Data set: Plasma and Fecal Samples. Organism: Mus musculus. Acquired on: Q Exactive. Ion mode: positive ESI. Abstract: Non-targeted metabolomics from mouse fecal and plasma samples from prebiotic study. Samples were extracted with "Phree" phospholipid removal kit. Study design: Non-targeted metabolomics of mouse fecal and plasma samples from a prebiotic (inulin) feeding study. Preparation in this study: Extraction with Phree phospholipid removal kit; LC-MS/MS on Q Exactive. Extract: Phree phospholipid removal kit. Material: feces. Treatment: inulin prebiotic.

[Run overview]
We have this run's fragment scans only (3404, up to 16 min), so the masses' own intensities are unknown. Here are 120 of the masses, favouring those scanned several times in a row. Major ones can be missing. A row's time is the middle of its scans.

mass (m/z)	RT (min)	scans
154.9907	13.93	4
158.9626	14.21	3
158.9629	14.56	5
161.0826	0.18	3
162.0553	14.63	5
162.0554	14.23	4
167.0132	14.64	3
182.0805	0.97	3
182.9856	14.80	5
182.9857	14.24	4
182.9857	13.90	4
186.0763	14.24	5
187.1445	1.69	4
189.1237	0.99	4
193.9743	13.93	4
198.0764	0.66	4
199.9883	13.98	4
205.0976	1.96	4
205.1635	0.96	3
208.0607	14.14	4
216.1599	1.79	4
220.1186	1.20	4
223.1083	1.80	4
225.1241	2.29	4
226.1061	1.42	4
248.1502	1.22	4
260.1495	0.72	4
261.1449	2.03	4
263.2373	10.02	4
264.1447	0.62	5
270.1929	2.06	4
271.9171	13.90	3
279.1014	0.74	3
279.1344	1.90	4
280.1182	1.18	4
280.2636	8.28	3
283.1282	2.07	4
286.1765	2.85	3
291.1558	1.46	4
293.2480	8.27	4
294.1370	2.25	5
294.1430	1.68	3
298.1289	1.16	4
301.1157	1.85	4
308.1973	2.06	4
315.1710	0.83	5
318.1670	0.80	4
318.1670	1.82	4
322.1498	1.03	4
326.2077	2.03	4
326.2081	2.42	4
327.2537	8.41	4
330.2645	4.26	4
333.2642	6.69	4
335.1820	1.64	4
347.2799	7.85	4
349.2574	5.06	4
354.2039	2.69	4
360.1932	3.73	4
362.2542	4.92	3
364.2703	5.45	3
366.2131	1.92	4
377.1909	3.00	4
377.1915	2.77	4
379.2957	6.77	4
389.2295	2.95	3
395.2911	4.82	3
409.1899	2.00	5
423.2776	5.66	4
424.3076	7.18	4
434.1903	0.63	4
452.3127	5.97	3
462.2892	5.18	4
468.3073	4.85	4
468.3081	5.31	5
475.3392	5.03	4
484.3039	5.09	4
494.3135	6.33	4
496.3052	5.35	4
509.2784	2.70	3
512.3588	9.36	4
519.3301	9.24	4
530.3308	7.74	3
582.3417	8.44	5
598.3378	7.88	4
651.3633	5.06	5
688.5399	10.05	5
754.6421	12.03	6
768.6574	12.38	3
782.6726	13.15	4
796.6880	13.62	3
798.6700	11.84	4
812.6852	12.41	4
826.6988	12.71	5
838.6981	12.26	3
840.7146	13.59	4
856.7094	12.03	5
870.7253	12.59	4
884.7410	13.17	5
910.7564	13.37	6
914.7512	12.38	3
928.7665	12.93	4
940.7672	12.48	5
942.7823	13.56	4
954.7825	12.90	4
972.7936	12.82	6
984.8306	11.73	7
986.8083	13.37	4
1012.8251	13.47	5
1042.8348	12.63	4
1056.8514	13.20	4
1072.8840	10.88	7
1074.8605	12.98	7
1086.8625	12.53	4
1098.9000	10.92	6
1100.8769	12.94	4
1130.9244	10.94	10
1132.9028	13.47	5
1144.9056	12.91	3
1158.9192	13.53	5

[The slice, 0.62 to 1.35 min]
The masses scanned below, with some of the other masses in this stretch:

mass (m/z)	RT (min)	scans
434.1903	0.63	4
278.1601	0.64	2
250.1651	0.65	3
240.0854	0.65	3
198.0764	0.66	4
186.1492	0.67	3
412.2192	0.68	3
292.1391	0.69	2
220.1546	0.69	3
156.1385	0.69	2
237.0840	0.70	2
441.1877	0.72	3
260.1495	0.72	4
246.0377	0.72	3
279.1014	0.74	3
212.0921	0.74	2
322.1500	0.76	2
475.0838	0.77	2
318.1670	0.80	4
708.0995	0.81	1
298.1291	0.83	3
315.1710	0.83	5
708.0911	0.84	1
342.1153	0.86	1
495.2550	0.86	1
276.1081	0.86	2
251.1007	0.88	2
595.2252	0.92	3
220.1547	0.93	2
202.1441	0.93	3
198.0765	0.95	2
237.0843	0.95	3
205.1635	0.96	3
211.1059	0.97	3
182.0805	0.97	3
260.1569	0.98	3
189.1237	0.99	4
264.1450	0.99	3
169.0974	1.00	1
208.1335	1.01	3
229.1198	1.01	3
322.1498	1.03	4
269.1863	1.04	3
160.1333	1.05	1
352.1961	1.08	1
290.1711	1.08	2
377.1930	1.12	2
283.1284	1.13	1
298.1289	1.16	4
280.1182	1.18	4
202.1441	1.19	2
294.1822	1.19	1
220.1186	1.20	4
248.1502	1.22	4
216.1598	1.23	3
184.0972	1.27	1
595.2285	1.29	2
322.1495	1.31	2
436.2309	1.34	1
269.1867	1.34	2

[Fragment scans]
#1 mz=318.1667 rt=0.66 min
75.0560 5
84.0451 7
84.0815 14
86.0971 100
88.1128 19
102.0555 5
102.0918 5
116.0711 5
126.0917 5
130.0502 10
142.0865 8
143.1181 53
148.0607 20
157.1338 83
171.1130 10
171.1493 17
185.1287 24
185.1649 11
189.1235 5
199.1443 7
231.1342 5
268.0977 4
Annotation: C13H24N3O6+; most likely C13H23N3O6 as [M+H]+. No structure assigned. Likely class: Polypeptides.

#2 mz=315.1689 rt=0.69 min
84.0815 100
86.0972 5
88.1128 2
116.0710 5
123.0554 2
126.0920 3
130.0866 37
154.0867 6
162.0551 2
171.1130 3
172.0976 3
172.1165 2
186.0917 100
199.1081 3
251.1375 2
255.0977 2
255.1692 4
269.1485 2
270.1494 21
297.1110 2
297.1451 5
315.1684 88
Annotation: Fragments with one fitting formula: 154.0867 C8H12NO2+, 130.0866 C6H12NO2+, 116.0710 C5H10NO2+, 86.0972 C5H12N+, 84.0815 C5H10N+. Often a marker: 84.0815 (lysine or pipecolate immonium); isomers are possible.

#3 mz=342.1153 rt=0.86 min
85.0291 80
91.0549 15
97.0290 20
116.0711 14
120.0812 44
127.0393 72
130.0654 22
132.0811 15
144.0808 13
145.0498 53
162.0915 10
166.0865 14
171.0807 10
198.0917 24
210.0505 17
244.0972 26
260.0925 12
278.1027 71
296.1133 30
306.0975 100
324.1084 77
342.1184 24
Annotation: Ion formula probably C13H21NNaO8+. Another ion of the same compound would help confirm this.

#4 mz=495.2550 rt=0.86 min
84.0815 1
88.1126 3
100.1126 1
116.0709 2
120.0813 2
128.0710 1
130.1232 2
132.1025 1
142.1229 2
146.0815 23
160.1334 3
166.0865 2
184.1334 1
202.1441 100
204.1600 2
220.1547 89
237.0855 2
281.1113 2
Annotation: Tentative formulas, best first: C21H39N2O11+ 0.53. Assuming C21H39N2O11+: fragment formulas: 220.1547 C10H22NO4+, 202.1441 C10H20NO3+, 146.0815 C6H12NO3+.

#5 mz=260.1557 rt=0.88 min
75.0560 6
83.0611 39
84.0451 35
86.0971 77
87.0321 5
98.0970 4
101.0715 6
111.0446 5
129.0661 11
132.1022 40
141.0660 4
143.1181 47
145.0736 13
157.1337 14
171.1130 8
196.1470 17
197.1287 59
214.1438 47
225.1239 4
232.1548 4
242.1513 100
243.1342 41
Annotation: Fragments with one fitting formula: 101.0715 C4H9N2O+, 83.0611 C4H7N2+, 75.0560 C2H7N2O+.

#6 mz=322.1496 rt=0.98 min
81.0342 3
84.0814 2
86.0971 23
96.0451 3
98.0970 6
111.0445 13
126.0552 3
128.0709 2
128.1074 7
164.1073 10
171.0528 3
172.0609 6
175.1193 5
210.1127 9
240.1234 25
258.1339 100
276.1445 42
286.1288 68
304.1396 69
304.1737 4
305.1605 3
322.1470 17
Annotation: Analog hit: a known compound | CC(C)(C)C(N)C(=O)OCC(=O)C(O)C(O)C(O)CO | [M+H]+ | delta +27.9949 | +CO. Formula C13H23NO8, [M+H]+. The scaffold is a hypothesis.

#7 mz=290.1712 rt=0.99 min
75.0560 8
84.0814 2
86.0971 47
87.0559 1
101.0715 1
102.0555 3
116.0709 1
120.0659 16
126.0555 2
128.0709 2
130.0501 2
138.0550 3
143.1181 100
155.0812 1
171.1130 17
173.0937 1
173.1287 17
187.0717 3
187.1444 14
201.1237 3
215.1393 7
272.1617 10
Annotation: C12H24N3O5+; most likely C12H23N3O5 as [M+H]+. No structure assigned. Likely class: Carboxylic acids and derivatives.
Possible structures for C12H23N3O5 [M+H]+ (probability):
- Leu-Ser-Ala, CC(C)CC(N)C(=O)NC(CO)C(=O)NC(C)C(=O)O: 0.08
- Ser-Leu-Ala, CC(C)CC(NC(=O)C(N)CO)C(=O)NC(C)C(=O)O: 0.07
- Gly-Leu-Thr, CC(C)CC(NC(=O)CN)C(=O)NC(C(=O)O)C(C)O: 0.06
- not listed: 0.79

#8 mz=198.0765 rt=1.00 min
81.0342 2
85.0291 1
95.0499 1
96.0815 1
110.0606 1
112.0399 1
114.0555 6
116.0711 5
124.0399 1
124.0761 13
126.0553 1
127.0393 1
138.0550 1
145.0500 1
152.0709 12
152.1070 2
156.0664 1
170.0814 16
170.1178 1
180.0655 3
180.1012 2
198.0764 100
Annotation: The ion is C9H12NO4+.
Possible structures for C9H13NO5 [M+H-H2O]+ (probability):
- Succinyl-L-proline, O=C(O)CCC(=O)N1CCCC1C(=O)O: 0.19
- not listed: 0.81

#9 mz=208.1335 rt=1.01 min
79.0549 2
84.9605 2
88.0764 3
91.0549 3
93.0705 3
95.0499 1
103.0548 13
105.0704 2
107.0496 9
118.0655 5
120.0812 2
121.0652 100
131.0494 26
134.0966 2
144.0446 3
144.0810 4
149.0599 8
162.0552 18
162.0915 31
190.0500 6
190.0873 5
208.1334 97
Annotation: The ion is C12H18NO2+.

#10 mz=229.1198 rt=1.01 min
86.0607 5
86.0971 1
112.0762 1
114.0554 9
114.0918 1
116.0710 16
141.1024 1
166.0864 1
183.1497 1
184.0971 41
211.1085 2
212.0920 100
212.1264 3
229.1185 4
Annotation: Assigned product ions: 212.0920 C10H14NO4+, 184.0971 C9H14NO3+. C10H17N2O4+; most likely C10H16N2O4 as [M+H]+. No structure assigned. Likely class: Carboxylic acids and derivatives.
Possible structures for C10H16N2O4 [M+H]+ (probability):
- NC(=O)CCCC(=O)N1CCCC1C(=O)O (in silico): 0.21
- not listed: 0.79

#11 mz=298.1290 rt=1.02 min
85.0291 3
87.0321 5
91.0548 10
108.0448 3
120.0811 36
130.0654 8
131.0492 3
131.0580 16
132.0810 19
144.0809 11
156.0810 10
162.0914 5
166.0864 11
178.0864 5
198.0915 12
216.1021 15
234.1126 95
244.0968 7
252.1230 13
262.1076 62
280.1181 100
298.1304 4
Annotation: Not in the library, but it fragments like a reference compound (O=CC(NC(Cc1ccccc1)C(=O)O)C(O)C(O)C(O)CO) offset by -30.0106 = -CH2O. That gives C14H19NO6 ([M+H]+). The link is tentative.

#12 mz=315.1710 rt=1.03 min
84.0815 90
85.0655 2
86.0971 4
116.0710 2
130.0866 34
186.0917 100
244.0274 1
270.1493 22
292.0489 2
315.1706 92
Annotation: The ion is C18H23N2O3+.

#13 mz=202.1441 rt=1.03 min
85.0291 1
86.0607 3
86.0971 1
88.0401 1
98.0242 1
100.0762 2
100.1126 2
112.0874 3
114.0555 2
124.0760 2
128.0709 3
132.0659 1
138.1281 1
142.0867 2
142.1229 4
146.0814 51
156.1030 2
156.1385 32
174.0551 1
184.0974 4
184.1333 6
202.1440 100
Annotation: The ion is C10H20NO3+. Likely class: Carboxylic acids and derivatives.

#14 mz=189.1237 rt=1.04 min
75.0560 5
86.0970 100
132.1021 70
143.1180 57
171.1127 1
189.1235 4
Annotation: The ion is C8H17N2O3+. Likely class: Carboxylic acids and derivatives.

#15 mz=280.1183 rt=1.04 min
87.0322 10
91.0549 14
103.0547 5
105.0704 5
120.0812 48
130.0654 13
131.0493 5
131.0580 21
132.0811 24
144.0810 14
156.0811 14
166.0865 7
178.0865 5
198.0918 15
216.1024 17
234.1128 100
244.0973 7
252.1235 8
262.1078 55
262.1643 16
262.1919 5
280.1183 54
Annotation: Elutes with scan 11, and the two masses fit one molecule, C14H19NO6, as [M+H]+ there and [M+H-H2O]+ here. That would make the ion C14H18NO5+.

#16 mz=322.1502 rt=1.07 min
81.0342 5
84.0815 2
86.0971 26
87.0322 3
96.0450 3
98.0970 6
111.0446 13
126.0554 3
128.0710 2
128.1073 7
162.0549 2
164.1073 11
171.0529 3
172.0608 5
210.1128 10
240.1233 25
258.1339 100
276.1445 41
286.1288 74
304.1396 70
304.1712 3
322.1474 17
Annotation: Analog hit: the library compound | CC(C)(C)C(N)C(=O)OCC(=O)C(O)C(O)C(O)CO | [M+H]+ | delta +27.9949 | +CO. Formula C13H23NO8, [M+H]+. The formula is firmer than the structure.

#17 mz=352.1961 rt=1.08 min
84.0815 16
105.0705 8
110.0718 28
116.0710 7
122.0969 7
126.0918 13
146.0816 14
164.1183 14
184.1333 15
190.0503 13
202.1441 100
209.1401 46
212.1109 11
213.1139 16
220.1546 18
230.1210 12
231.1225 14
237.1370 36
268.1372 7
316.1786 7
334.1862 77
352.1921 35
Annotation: Mass differences fit H2O to 334.1862, C5H8O4 to 220.1546. Fragments: 334.1862 C15H28NO7+, 202.1441 C10H20NO3+. C15H30NO8+; most likely C15H29NO8 as [M+H]+. No structure assigned.

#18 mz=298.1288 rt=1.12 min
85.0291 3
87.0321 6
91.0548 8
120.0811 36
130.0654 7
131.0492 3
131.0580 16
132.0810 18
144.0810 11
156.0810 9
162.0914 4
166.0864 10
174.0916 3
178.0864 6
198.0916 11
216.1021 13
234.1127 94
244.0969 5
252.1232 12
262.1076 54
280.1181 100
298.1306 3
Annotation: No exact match. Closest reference: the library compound, O=CC(NC(Cc1ccccc1)C(=O)O)C(O)C(O)C(O)CO ([M+H]+ 328.1391), shifted by -30.0106 (-CH2O). Formula C14H19NO6, [M+H]+. The link is tentative.

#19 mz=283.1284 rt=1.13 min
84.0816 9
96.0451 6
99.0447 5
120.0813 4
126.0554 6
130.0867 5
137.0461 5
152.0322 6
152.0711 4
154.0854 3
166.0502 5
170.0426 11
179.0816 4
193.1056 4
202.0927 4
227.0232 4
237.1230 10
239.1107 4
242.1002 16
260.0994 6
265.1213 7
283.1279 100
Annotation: Mass differences fit CH2O2 to 237.1230, C5H7NO3 to 154.0854. C11H20N2NaO5+; most likely C11H20N2O5 as [M+Na]+. No structure assigned. Another ion of the same compound would help confirm this.

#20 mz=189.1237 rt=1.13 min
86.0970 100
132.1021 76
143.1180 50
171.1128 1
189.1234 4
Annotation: Fragment formulas: 132.1021 C6H14NO2+, 86.0970 C5H12N+. C8H17N2O3+; most likely C8H16N2O3 as [M+H]+. No structure assigned. Likely class: Carboxylic acids and derivatives.
Possible structures for C8H16N2O3 [M+H]+ (probability):
- Gly-Ile, CCC(C)C(NC(=O)CN)C(=O)O: 0.16
- Gly-Leu, CC(C)CC(NC(=O)CN)C(=O)O: 0.12
- not listed: 0.72

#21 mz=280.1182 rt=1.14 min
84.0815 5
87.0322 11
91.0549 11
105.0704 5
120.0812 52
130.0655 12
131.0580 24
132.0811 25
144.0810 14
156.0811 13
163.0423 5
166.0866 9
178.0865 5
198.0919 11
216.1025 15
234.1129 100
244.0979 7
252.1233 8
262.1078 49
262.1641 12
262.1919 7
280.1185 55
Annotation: Elutes with scan 11, and together they fit one molecule, C14H19NO6, as [M+H]+ there and [M+H-H2O]+ here. So this ion is probably C14H18NO5+.

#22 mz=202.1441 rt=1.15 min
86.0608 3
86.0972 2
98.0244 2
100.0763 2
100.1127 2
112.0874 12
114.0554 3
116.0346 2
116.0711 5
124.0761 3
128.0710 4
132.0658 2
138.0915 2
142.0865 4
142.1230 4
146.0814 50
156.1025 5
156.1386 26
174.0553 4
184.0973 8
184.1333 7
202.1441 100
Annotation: The ion is C10H20NO3+.

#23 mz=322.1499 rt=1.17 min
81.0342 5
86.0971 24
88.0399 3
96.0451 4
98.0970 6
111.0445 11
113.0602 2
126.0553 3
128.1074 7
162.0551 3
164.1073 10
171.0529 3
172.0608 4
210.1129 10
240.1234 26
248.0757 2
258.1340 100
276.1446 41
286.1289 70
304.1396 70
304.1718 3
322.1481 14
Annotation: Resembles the [M+H]+ spectrum of a known compound (CC(C)(C)C(N)C(=O)OCC(=O)C(O)C(O)C(O)CO, m/z 294.1547); the precursor differs by +CO. So [M+H]+ of C13H23NO8. The link is tentative.

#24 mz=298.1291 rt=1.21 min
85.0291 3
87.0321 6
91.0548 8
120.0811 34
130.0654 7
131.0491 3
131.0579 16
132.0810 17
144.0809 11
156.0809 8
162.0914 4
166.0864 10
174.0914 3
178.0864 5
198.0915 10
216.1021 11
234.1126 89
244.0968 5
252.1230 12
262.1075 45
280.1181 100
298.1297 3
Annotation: Fragments: 280.1181 C14H18NO5+, 262.1075 C14H16NO4+, 252.1230 C13H18NO4+, 234.1126 C13H16NO3+, 132.0810 C9H10N+, 120.0811 C8H10N+. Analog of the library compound (O=CC(NC(Cc1ccccc1)C(=O)O)C(O)C(O)C(O)CO); mass difference -30.0106, -CH2O. That gives C14H19NO6 ([M+H]+). The scaffold is a hypothesis.

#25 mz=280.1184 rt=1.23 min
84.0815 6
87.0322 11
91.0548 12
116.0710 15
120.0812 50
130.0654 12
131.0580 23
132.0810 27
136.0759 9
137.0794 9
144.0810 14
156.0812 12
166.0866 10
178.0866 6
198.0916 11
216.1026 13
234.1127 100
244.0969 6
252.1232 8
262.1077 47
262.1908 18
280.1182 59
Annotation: This mass peaks at the same time as that of scan 11, and the two masses fit one molecule, C14H19NO6, as [M+H]+ there and [M+H-H2O]+ here. That would make the ion C14H18NO5+.

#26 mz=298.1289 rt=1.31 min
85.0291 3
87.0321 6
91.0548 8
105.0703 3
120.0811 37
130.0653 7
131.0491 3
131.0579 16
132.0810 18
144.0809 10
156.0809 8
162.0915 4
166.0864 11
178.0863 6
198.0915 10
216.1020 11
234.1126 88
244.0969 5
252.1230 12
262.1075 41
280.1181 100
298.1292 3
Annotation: Level 3: related to the [M+H]+ ion of a known compound, O=CC(NC(Cc1ccccc1)C(=O)O)C(O)C(O)C(O)CO, with -CH2O (-30.0106 Da). Likely C14H19NO6, observed as [M+H]+. The link is tentative.

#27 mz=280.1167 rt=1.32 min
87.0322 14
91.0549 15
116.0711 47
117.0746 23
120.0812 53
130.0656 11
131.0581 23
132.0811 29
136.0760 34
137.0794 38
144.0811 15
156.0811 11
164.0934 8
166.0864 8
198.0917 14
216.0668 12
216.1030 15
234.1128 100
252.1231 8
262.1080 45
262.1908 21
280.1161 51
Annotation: This mass peaks at the same time as that of scan 11, and the two masses fit one molecule, C14H19NO6, as [M+H]+ there and [M+H-H2O]+ here. Without that clue: Fragments with one fitting formula: 144.0811 C10H10N+, 136.0760 C8H10NO+, 132.0811 C9H10N+, 120.0812 C8H10N+, 116.0711 C5H10NO2+. Often a marker: 136.0760 (tyrosine immonium), 120.0812 (phenylalanine immonium); isomers are possible.

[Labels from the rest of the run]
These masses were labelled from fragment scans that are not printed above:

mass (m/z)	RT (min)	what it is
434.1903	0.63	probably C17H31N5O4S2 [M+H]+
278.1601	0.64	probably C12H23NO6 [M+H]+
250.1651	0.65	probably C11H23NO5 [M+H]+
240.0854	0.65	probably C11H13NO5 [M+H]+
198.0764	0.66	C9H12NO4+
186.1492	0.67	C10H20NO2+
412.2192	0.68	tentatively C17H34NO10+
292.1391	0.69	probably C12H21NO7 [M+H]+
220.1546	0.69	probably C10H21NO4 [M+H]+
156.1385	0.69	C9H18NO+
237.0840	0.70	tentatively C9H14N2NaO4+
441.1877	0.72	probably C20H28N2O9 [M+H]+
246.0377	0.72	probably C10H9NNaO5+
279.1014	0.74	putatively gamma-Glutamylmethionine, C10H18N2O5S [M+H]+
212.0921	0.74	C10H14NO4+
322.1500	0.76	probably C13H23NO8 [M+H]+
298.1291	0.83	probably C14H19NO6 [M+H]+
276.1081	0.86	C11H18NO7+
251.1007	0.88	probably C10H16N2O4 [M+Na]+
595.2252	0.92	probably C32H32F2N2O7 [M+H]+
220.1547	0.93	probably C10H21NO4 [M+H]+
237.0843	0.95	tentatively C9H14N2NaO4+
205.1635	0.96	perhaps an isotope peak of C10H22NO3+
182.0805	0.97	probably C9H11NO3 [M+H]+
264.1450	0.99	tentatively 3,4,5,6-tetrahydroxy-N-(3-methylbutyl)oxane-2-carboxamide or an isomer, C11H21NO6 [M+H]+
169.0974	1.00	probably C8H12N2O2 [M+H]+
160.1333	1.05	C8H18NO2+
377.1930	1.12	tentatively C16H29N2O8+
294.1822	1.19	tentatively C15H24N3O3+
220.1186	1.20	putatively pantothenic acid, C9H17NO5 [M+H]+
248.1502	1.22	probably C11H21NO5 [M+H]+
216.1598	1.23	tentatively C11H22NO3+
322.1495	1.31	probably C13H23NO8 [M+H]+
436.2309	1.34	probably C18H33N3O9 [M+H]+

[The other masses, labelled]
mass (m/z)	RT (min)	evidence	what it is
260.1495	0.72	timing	probably [M+H-H2O]+ of the molecule that gives 278.1601 (C12H23NO6)
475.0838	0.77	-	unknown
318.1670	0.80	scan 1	probably C13H23N3O6 [M+H]+
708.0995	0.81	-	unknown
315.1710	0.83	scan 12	C18H23N2O3+
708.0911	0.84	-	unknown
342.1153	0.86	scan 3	tentatively C13H21NNaO8+
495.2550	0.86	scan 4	unknown
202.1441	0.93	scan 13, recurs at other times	C10H20NO3+ (perhaps background, or a peak's tail)
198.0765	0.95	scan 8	C9H12NO4+
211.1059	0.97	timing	probably [M+Na]+ of the molecule that gives 189.1237 (C8H16N2O3)
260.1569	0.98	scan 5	unknown
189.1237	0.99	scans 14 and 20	probably C8H16N2O3 [M+H]+
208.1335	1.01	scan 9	C12H18NO2+
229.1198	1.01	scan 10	probably C10H16N2O4 [M+H]+
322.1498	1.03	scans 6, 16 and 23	probably C13H23NO8 [M+H]+
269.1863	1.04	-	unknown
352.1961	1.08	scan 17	probably C15H29NO8 [M+H]+
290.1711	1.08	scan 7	probably C12H23N3O5 [M+H]+
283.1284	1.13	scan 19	probably C11H20N2O5 [M+Na]+
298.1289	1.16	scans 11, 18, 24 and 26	probably C14H19NO6 [M+H]+
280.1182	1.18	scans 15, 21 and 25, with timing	probably [M+H-H2O]+ of the molecule that gives 298.1289 (C14H19NO6)
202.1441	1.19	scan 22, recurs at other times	C10H20NO3+ (perhaps background, or a peak's tail)
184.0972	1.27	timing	probably [M+H-2H2O]+ of the molecule that gives 220.1186 (putatively pantothenic acid)
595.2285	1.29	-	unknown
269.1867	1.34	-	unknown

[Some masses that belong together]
- At 0.64 min, 2 masses probably come from one molecule, C12H23NO6: 278.1601 [M+H]+ and 260.1495 [M+H-H2O]+.
- At 0.99 min, 2 masses probably come from one molecule, C8H16N2O3: 189.1237 [M+H]+ and 211.1059 [M+Na]+.
- At 1.16 min, 2 masses probably come from one molecule, C14H19NO6: 298.1289 [M+H]+ and 280.1182 [M+H-H2O]+.
- At 1.20 min, 2 masses probably come from one molecule, putatively pantothenic acid (C9H17NO5): 220.1186 [M+H]+ and 184.0972 [M+H-2H2O]+.